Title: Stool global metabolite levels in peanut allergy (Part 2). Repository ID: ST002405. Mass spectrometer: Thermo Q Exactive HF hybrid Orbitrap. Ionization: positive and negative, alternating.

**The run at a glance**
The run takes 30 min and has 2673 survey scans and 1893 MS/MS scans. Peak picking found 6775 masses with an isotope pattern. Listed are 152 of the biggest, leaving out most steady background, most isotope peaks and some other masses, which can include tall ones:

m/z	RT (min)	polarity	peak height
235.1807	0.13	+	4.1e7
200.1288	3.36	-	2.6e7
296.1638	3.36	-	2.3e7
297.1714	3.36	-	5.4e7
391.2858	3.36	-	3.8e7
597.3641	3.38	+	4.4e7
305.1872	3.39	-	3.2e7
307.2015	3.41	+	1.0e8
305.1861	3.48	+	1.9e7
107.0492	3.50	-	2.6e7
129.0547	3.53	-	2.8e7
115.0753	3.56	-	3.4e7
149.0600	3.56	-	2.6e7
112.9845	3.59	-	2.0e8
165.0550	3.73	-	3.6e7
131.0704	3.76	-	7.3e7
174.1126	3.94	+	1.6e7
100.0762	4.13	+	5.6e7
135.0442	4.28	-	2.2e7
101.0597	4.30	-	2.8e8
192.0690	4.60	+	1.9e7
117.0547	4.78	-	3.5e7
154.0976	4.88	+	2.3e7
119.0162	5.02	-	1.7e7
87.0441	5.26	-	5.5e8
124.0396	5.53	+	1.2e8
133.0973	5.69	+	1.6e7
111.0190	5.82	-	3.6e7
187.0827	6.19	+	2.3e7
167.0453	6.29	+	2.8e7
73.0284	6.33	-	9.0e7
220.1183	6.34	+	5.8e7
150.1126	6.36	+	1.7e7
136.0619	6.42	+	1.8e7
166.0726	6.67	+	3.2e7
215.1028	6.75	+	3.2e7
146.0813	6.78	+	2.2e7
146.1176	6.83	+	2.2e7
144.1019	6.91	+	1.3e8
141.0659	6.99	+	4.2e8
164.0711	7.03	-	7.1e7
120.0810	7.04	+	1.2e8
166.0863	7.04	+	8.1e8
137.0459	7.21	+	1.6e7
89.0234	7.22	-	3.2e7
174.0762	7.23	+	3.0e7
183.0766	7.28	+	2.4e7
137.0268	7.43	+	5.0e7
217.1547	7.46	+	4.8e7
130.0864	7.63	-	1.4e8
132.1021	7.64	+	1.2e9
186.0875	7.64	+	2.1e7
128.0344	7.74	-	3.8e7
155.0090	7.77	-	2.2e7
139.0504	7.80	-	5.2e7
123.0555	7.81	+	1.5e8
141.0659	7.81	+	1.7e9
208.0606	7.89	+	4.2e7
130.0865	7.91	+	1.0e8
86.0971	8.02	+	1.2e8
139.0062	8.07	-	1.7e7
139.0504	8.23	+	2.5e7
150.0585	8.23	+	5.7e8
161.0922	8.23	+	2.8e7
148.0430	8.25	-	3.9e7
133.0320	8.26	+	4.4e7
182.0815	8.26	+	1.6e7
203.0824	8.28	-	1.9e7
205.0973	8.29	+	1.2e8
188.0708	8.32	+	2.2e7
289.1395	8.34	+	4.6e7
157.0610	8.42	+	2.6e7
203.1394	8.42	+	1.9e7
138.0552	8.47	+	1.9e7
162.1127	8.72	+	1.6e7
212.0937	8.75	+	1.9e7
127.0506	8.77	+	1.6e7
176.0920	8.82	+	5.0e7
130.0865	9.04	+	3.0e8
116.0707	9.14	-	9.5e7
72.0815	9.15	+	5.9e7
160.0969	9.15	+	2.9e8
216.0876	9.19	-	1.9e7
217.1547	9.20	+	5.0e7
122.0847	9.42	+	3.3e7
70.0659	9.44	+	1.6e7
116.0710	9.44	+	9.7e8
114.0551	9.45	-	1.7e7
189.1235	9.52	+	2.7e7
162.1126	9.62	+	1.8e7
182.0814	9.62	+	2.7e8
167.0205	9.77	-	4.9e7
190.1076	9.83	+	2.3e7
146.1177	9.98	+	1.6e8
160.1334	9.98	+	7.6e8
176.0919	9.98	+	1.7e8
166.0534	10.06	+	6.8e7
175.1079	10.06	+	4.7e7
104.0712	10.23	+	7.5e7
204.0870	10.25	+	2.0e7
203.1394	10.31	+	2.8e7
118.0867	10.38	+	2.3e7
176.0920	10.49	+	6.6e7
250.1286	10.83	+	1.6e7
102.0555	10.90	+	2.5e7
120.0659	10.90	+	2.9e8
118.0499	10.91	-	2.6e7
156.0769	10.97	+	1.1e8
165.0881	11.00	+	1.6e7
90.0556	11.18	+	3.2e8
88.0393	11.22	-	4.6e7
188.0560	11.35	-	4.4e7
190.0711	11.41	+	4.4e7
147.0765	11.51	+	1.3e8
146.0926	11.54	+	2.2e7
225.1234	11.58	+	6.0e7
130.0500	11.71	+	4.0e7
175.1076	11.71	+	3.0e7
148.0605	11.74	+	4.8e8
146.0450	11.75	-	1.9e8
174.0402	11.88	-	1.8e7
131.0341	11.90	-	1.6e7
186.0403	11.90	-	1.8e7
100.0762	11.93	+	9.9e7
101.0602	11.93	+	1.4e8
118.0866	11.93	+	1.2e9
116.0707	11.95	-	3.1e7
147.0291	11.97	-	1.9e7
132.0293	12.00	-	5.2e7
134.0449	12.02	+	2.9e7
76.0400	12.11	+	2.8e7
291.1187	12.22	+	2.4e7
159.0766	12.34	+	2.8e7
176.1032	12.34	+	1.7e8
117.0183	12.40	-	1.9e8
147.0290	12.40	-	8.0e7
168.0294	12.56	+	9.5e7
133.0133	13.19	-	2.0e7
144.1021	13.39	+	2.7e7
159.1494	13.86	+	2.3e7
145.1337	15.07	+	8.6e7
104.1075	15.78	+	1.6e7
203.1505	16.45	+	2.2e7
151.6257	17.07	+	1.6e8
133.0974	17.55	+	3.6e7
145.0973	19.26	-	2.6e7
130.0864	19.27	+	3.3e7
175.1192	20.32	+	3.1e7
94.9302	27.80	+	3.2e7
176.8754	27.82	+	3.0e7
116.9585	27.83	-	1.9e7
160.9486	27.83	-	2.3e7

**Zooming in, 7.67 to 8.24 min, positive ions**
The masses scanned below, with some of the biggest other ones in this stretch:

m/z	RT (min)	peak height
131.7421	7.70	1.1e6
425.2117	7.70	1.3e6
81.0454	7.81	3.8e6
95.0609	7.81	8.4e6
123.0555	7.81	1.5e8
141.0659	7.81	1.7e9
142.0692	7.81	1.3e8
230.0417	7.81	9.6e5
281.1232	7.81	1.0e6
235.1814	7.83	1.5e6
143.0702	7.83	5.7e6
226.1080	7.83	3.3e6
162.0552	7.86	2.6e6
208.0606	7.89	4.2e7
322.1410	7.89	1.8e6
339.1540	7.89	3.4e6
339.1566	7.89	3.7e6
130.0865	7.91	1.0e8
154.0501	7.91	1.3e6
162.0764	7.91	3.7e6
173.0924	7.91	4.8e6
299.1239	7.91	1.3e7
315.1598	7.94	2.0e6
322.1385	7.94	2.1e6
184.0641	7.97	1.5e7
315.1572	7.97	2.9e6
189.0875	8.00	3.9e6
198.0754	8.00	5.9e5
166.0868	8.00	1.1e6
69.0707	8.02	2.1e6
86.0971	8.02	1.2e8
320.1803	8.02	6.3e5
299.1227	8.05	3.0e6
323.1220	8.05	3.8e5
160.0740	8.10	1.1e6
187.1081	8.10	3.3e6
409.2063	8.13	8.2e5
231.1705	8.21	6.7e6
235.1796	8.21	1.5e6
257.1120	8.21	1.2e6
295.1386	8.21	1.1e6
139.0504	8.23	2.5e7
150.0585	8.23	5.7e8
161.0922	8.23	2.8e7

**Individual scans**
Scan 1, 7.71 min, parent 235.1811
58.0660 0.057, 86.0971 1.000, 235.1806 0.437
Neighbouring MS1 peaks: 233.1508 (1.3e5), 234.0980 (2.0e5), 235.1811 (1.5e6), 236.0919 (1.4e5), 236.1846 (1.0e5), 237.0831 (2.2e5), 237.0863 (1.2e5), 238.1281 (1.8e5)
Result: C14H23N2O+; most likely C14H22N2O as [M+H]+. No structure assigned.
Assigned peaks: 58.0660 C3H8N+; 86.0971 C5H12N+; 235.1806 C14H23N2O+ (precursor)

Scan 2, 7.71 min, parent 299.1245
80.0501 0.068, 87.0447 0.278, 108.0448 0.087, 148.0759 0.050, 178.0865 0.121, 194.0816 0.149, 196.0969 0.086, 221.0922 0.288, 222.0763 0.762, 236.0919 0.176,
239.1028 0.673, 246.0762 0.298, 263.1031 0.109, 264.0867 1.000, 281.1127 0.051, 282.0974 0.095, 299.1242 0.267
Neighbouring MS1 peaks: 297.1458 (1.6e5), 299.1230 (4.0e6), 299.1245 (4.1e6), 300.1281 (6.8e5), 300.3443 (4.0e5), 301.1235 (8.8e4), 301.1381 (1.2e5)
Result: Ion formula C13H19N2O6+; adduct and structure open.
Assigned peaks: 80.0501 C5H6N+; 87.0447 C4H7O2+; 108.0448 C6H6NO+; 148.0759 C9H10NO+; 178.0865 C10H12NO2+; 194.0816 C10H12NO3+; 196.0969 C10H14NO3+; 221.0922 C11H13N2O3+ (loss of C2H6O3); 222.0763 C11H12NO4+ (loss of C2H7NO2); 236.0919 C12H14NO4+ (loss of CH5NO2); 239.1028 C11H15N2O4+ (loss of C2H4O2); 246.0762 C13H12NO4+ (loss of 2 H2O + NH3); 263.1031 C13H15N2O4+ (loss of 2 H2O); 264.0867 C13H14NO5+ (loss of H2O + NH3); 281.1127 C13H17N2O5+ (loss of H2O); 282.0974 C13H16NO6+ (loss of NH3); 299.1242 C13H19N2O6+ (precursor)

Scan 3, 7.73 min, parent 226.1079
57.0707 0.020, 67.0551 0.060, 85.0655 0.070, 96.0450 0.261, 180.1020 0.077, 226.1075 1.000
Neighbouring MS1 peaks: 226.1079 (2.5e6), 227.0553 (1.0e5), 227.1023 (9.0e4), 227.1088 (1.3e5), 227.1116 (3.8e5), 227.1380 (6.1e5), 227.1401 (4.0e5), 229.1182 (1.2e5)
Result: Ion formula C11H16NO4+; adduct and structure open.
Assigned peaks: 57.0707 C4H9+; 67.0551 C5H7+; 85.0655 C5H9O+; 96.0450 C5H6NO+; 180.1020 C10H14NO2+ (loss of CH2O2); 226.1075 C11H16NO4+ (precursor)
Ranked candidates for C11H15NO4 [M+H]+: 0.11 O=C(O)C1CCCN1Cc1ccc(CO)o1; 0.89 not listed

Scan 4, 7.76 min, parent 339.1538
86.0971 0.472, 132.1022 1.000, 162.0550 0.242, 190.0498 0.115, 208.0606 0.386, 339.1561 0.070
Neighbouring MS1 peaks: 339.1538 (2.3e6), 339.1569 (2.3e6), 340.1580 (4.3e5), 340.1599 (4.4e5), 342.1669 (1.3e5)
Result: Tentative composition C16H23N2O6+. Class: Carboxylic acids and derivatives.
Assigned peaks: 86.0971 C5H12N+; 132.1022 C6H14NO2+; 162.0550 C9H8NO2+; 190.0498 C10H8NO3+; 208.0606 C10H10NO4+; 339.1561 C16H23N2O6+ (precursor)

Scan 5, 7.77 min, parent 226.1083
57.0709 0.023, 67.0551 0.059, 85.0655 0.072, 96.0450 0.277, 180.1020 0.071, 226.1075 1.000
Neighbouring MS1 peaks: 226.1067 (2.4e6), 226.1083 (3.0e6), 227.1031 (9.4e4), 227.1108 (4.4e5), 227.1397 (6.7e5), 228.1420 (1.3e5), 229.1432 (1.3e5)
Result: Ion formula C11H16NO4+; adduct and structure open.
Assigned peaks: 57.0709 C4H9+; 67.0551 C5H7+; 85.0655 C5H9O+; 96.0450 C5H6NO+; 180.1020 C10H14NO2+ (loss of CH2O2); 226.1075 C11H16NO4+ (precursor)
Ranked candidates for C11H15NO4 [M+H]+: 0.11 O=C(O)C1CCCN1Cc1ccc(CO)o1; 0.89 not listed

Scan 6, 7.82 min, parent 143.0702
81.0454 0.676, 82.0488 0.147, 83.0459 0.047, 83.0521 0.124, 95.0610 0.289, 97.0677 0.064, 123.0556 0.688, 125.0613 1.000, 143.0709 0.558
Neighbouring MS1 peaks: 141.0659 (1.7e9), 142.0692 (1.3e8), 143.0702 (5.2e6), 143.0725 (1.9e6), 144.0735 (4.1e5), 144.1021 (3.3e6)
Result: Tentative composition C7H11O3+. May be an in-source fragment. Much of the strong signal is not assigned to this ion.

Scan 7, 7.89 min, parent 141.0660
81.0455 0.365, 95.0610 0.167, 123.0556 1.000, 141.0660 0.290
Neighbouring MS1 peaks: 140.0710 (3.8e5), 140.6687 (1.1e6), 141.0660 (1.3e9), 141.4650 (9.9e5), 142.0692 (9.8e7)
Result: [M+H]+ of C6H8N2O2; best candidate, uncertain: imidazole propionate, O=C(O)CCc1c[nH]cn1. Class: Azoles.
Assigned peaks: 81.0455 C4H5N2+ (loss of C2H4O2); 95.0610 C5H7N2+ (loss of CH2O2); 123.0556 C6H7N2O+ (loss of H2O); 141.0660 C6H9N2O2+ (precursor)
Ranked candidates for C6H8N2O2 [M+H]+: 0.53 imidazole propionate, O=C(O)CCc1c[nH]cn1; 0.05 2-(1,2-dihydropyrazin-2-yl)acetic acid, O=C(O)CC1C=NC=CN1; 0.42 not listed

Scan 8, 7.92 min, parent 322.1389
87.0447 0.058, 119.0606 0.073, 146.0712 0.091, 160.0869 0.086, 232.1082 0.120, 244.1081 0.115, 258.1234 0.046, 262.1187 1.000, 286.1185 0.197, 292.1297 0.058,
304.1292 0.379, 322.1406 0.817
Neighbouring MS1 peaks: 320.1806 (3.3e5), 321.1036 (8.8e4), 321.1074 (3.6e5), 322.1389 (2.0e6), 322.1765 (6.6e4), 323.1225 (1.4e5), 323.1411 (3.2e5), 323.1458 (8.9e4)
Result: Mass differences fit H2O to 304.1292, 2 H2O to 286.1185, C2H4O2 to 262.1187. Tentative formulas, best first: C15H20N3O5+ 0.67. Top candidate: [M+H]+ of C15H19N3O5. Under C15H20N3O5+: fragments: 304.1292 C15H18N3O4+, 292.1297 C14H18N3O4+, 286.1185 C15H16N3O3+, 262.1187 C13H16N3O3+, 258.1234 C14H16N3O2+, 244.1081 C13H14N3O2+, 232.1082 C12H14N3O2+, 160.0869 C9H10N3+, 146.0712 C8H8N3+, 119.0606 C7H7N2+, 87.0447 C4H7O2+. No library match.

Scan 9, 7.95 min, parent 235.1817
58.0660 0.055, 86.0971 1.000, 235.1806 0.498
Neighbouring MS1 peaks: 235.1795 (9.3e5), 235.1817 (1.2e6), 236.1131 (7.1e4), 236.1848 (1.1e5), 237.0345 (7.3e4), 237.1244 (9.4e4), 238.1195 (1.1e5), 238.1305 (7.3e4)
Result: C14H23N2O+; most likely C14H22N2O as [M+H]+. No structure assigned.
Assigned peaks: 58.0660 C3H8N+; 86.0971 C5H12N+; 235.1806 C14H23N2O+ (precursor)

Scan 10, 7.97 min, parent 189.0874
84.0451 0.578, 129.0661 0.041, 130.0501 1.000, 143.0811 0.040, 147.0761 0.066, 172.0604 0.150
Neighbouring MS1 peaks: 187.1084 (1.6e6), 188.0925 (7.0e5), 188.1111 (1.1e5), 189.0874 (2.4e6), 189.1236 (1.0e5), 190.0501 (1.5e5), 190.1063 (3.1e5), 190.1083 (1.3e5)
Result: C7H12N2O4, seen as [M+H]+. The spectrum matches Aceglutamide, CC(=O)NC(CCC(N)=O)C(=O)O (MSI level 2). (Organic acids and derivatives > Carboxylic acids and derivatives).
Assigned peaks: 84.0451 C4H6NO+; 129.0661 C5H9N2O2+ (loss of C2H4O2); 130.0501 C5H8NO3+ (loss of C2H5NO); 143.0811 C6H11N2O2+ (loss of CH2O2); 147.0761 C5H11N2O3+ (loss of C2H2O); 172.0604 C7H10NO4+ (loss of NH3)

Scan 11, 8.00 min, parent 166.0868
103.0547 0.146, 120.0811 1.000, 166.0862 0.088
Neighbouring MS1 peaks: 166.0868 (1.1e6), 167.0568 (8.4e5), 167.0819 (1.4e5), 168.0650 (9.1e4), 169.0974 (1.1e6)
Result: Ion formula C9H12NO2+; adduct and structure open. Class: Carboxylic acids and derivatives.
Assigned peaks: 103.0547 C8H7+ (loss of CH5NO2); 120.0811 C8H10N+ (loss of CH2O2); 166.0862 C9H12NO2+ (precursor)

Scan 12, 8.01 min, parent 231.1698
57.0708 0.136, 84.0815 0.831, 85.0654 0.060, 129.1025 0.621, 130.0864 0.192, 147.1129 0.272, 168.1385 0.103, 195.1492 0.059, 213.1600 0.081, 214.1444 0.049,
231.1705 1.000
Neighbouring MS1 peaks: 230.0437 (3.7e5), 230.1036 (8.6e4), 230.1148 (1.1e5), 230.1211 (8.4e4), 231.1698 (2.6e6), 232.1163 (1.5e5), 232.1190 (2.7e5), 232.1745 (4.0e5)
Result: C11H23N2O3+; most likely C11H22N2O3 as [M+H]+. No structure assigned. Class: Carboxylic acids and derivatives.
Assigned peaks: 57.0708 C4H9+; 84.0815 C5H10N+; 85.0654 C5H9O+; 129.1025 C6H13N2O+; 130.0864 C6H12NO2+; 147.1129 C6H15N2O2+ (loss of C5H8O); 168.1385 C10H18NO+ (loss of CH5NO2); 195.1492 C11H19N2O+ (loss of 2 H2O); 213.1600 C11H21N2O2+ (loss of H2O); 214.1444 C11H20NO3+ (loss of NH3); 231.1705 C11H23N2O3+ (precursor)
Ranked candidates for C11H22N2O3 [M+H]+: 0.12 6-amino-2-(3-methylbutanoylamino)hexanoic acid, CC(C)CC(=O)NC(CCCCN)C(=O)O; 0.12 Lys-C5:0, CCCCC(=O)NC(CCCCN)C(=O)O (in silico); 0.03 2-amino-6-(pentanoylamino)hexanoic acid, CCCCC(=O)NCCCCC(N)C(=O)O (in silico); 0.73 not listed

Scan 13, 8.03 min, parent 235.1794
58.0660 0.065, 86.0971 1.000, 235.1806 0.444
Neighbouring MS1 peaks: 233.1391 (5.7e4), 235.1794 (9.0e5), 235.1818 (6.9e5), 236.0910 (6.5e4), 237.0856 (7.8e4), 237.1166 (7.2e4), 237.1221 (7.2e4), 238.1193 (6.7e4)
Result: C14H23N2O+; most likely C14H22N2O as [M+H]+. No structure assigned.
Assigned peaks: 58.0660 C3H8N+; 86.0971 C5H12N+; 235.1806 C14H23N2O+ (precursor)

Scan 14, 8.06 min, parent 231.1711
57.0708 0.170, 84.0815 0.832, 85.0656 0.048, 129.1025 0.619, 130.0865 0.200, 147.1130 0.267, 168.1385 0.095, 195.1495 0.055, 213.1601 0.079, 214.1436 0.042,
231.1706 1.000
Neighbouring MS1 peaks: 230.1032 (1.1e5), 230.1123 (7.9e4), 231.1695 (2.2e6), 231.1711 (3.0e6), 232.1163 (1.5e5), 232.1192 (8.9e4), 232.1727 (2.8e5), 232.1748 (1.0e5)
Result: C11H23N2O3+; most likely C11H22N2O3 as [M+H]+. No structure assigned. Class: Carboxylic acids and derivatives.
Assigned peaks: 57.0708 C4H9+; 84.0815 C5H10N+; 85.0656 C5H9O+; 129.1025 C6H13N2O+; 130.0865 C6H12NO2+; 147.1130 C6H15N2O2+ (loss of C5H8O); 168.1385 C10H18NO+ (loss of CH5NO2); 195.1495 C11H19N2O+ (loss of 2 H2O); 213.1601 C11H21N2O2+ (loss of H2O); 214.1436 C11H20NO3+ (loss of NH3); 231.1706 C11H23N2O3+ (precursor)
Ranked candidates for C11H22N2O3 [M+H]+: 0.12 6-amino-2-(3-methylbutanoylamino)hexanoic acid, CC(C)CC(=O)NC(CCCCN)C(=O)O; 0.12 Lys-C5:0, CCCCC(=O)NC(CCCCN)C(=O)O (in silico); 0.03 2-amino-6-(pentanoylamino)hexanoic acid, CCCCC(=O)NCCCCC(N)C(=O)O (in silico); 0.73 not listed

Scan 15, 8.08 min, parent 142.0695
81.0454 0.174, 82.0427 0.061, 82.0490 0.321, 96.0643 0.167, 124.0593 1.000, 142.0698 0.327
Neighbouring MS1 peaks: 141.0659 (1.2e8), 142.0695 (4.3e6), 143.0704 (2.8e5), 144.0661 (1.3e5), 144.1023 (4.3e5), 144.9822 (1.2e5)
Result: Ion formula C6H9N2O2+; adduct and structure open. What was isolated is the M+1 isotope of that ion.

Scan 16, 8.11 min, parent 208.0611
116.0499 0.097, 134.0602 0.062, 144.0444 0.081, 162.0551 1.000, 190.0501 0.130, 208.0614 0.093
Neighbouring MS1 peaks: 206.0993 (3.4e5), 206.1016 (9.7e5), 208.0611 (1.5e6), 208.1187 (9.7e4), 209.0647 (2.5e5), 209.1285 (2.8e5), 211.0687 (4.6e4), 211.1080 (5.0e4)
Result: Ion formula C10H10NO4+; adduct and structure open. Class: Indoles and derivatives.
Assigned peaks: 116.0499 C8H6N+ (loss of C2H4O4); 134.0602 C8H8NO+ (loss of C2H2O3); 144.0444 C9H6NO+ (loss of CH2O2 + H2O); 162.0551 C9H8NO2+ (loss of CH2O2); 190.0501 C10H8NO3+ (loss of H2O); 208.0614 C10H10NO4+ (precursor)

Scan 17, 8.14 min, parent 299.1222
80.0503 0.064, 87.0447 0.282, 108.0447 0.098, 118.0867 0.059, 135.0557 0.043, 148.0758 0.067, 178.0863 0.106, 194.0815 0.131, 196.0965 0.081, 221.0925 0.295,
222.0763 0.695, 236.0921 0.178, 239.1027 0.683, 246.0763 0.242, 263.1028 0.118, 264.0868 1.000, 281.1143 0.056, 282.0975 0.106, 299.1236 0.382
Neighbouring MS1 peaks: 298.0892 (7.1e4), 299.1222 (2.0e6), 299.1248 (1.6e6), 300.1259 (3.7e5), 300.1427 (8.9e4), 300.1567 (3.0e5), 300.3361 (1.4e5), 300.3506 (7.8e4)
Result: Ion formula C13H19N2O6+; adduct and structure open.
Assigned peaks: 80.0503 C5H6N+; 87.0447 C4H7O2+; 108.0447 C6H6NO+; 118.0867 C5H12NO2+; 135.0557 C7H7N2O+; 148.0758 C9H10NO+; 178.0863 C10H12NO2+; 194.0815 C10H12NO3+; 196.0965 C10H14NO3+; 221.0925 C11H13N2O3+ (loss of C2H6O3); 222.0763 C11H12NO4+ (loss of C2H7NO2); 236.0921 C12H14NO4+ (loss of CH5NO2); 239.1027 C11H15N2O4+ (loss of C2H4O2); 246.0763 C13H12NO4+ (loss of 2 H2O + NH3); 263.1028 C13H15N2O4+ (loss of 2 H2O); 264.0868 C13H14NO5+ (loss of H2O + NH3); 281.1143 C13H17N2O5+ (loss of H2O); 282.0975 C13H16NO6+ (loss of NH3); 299.1236 C13H19N2O6+ (precursor)

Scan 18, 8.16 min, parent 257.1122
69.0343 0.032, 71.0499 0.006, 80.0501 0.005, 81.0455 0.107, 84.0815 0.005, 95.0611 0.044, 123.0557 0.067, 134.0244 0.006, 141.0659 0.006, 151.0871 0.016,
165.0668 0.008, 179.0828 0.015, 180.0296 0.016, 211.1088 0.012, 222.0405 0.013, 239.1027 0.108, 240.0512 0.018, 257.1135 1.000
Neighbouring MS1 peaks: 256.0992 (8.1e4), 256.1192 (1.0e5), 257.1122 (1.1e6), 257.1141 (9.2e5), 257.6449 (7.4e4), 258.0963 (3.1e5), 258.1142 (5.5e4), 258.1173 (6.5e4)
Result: Tentative composition C11H17N2O5+.
Assigned peaks: 69.0343 C4H5O+; 71.0499 C4H7O+; 80.0501 C5H6N+; 81.0455 C4H5N2+; 84.0815 C5H10N+; 95.0611 C5H7N2+; 123.0557 C6H7N2O+; 134.0244 C7H4NO2+; 141.0659 C6H9N2O2+; 151.0871 C8H11N2O+; 165.0668 C8H9N2O2+ (loss of C3H8O3); 179.0828 C9H11N2O2+ (loss of C2H6O3); 180.0296 C8H6NO4+; 211.1088 C10H15N2O3+ (loss of CH2O2); 239.1027 C11H15N2O4+ (loss of H2O); 257.1135 C11H17N2O5+ (precursor)

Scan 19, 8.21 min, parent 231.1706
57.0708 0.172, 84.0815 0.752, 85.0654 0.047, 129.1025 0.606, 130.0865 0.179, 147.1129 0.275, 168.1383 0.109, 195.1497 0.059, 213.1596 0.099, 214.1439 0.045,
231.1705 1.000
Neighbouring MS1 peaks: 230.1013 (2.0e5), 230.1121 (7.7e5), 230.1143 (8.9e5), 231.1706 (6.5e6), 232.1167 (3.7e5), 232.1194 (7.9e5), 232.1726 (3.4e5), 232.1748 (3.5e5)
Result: C11H23N2O3+; most likely C11H22N2O3 as [M+H]+. No structure assigned. Class: Carboxylic acids and derivatives.
Assigned peaks: 57.0708 C4H9+; 84.0815 C5H10N+; 85.0654 C5H9O+; 129.1025 C6H13N2O+; 130.0865 C6H12NO2+; 147.1129 C6H15N2O2+ (loss of C5H8O); 168.1383 C10H18NO+ (loss of CH5NO2); 195.1497 C11H19N2O+ (loss of 2 H2O); 213.1596 C11H21N2O2+ (loss of H2O); 214.1439 C11H20NO3+ (loss of NH3); 231.1705 C11H23N2O3+ (precursor)
Ranked candidates for C11H22N2O3 [M+H]+: 0.12 6-amino-2-(3-methylbutanoylamino)hexanoic acid, CC(C)CC(=O)NC(CCCCN)C(=O)O; 0.12 Lys-C5:0, CCCCC(=O)NC(CCCCN)C(=O)O (in silico); 0.03 2-amino-6-(pentanoylamino)hexanoic acid, CCCCC(=O)NCCCCC(N)C(=O)O (in silico); 0.73 not listed

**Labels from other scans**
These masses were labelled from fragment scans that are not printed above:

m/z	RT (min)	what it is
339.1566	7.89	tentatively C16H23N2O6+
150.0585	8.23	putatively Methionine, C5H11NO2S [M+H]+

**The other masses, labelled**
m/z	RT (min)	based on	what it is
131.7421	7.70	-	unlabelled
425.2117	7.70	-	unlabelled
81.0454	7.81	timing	probably an in-source fragment of the molecule that gives 141.0659 (tentatively imidazole propionate)
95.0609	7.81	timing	probably an in-source fragment of the molecule that gives 141.0659 (tentatively imidazole propionate)
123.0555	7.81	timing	probably [M+H-H2O]+ of the molecule that gives 141.0659 (tentatively imidazole propionate)
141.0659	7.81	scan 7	tentatively imidazole propionate, C6H8N2O2 [M+H]+
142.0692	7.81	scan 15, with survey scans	probably an isotope peak of 141.0659
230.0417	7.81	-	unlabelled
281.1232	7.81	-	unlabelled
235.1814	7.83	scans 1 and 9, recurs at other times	probably C14H22N2O [M+H]+ (perhaps background, or a peak's tail)
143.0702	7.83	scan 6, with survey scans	probably an isotope peak of 141.0659, and not the ion that its scan alone suggests
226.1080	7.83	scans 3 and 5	C11H16NO4+
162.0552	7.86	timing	probably an in-source fragment of the molecule that gives 208.0606 (C10H10NO4+)
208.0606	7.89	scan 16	C10H10NO4+
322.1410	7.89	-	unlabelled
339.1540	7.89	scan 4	tentatively C16H23N2O6+
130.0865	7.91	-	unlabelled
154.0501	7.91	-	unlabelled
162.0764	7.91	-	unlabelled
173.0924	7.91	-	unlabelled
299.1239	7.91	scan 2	C13H19N2O6+
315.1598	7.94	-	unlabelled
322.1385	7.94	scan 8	unlabelled
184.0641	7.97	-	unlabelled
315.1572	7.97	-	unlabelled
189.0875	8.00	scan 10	putatively Aceglutamide, C7H12N2O4 [M+H]+
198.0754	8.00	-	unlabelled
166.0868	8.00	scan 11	C9H12NO2+
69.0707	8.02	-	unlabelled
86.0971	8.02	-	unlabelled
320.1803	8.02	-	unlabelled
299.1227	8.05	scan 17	C13H19N2O6+
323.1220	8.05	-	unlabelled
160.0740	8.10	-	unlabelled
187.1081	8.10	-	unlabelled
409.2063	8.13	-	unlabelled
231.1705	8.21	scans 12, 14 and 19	probably C11H22N2O3 [M+H]+
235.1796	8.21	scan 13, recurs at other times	probably C14H22N2O [M+H]+ (perhaps background, or a peak's tail)
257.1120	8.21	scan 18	tentatively C11H17N2O5+
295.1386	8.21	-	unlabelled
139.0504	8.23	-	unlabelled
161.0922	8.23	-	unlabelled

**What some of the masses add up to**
- At 7.81 min, 4 masses probably come from one molecule, tentatively imidazole propionate (C6H8N2O2): 141.0659 [M+H]+, 123.0555 [M+H-H2O]+, 81.0454 fragment and 95.0609 fragment.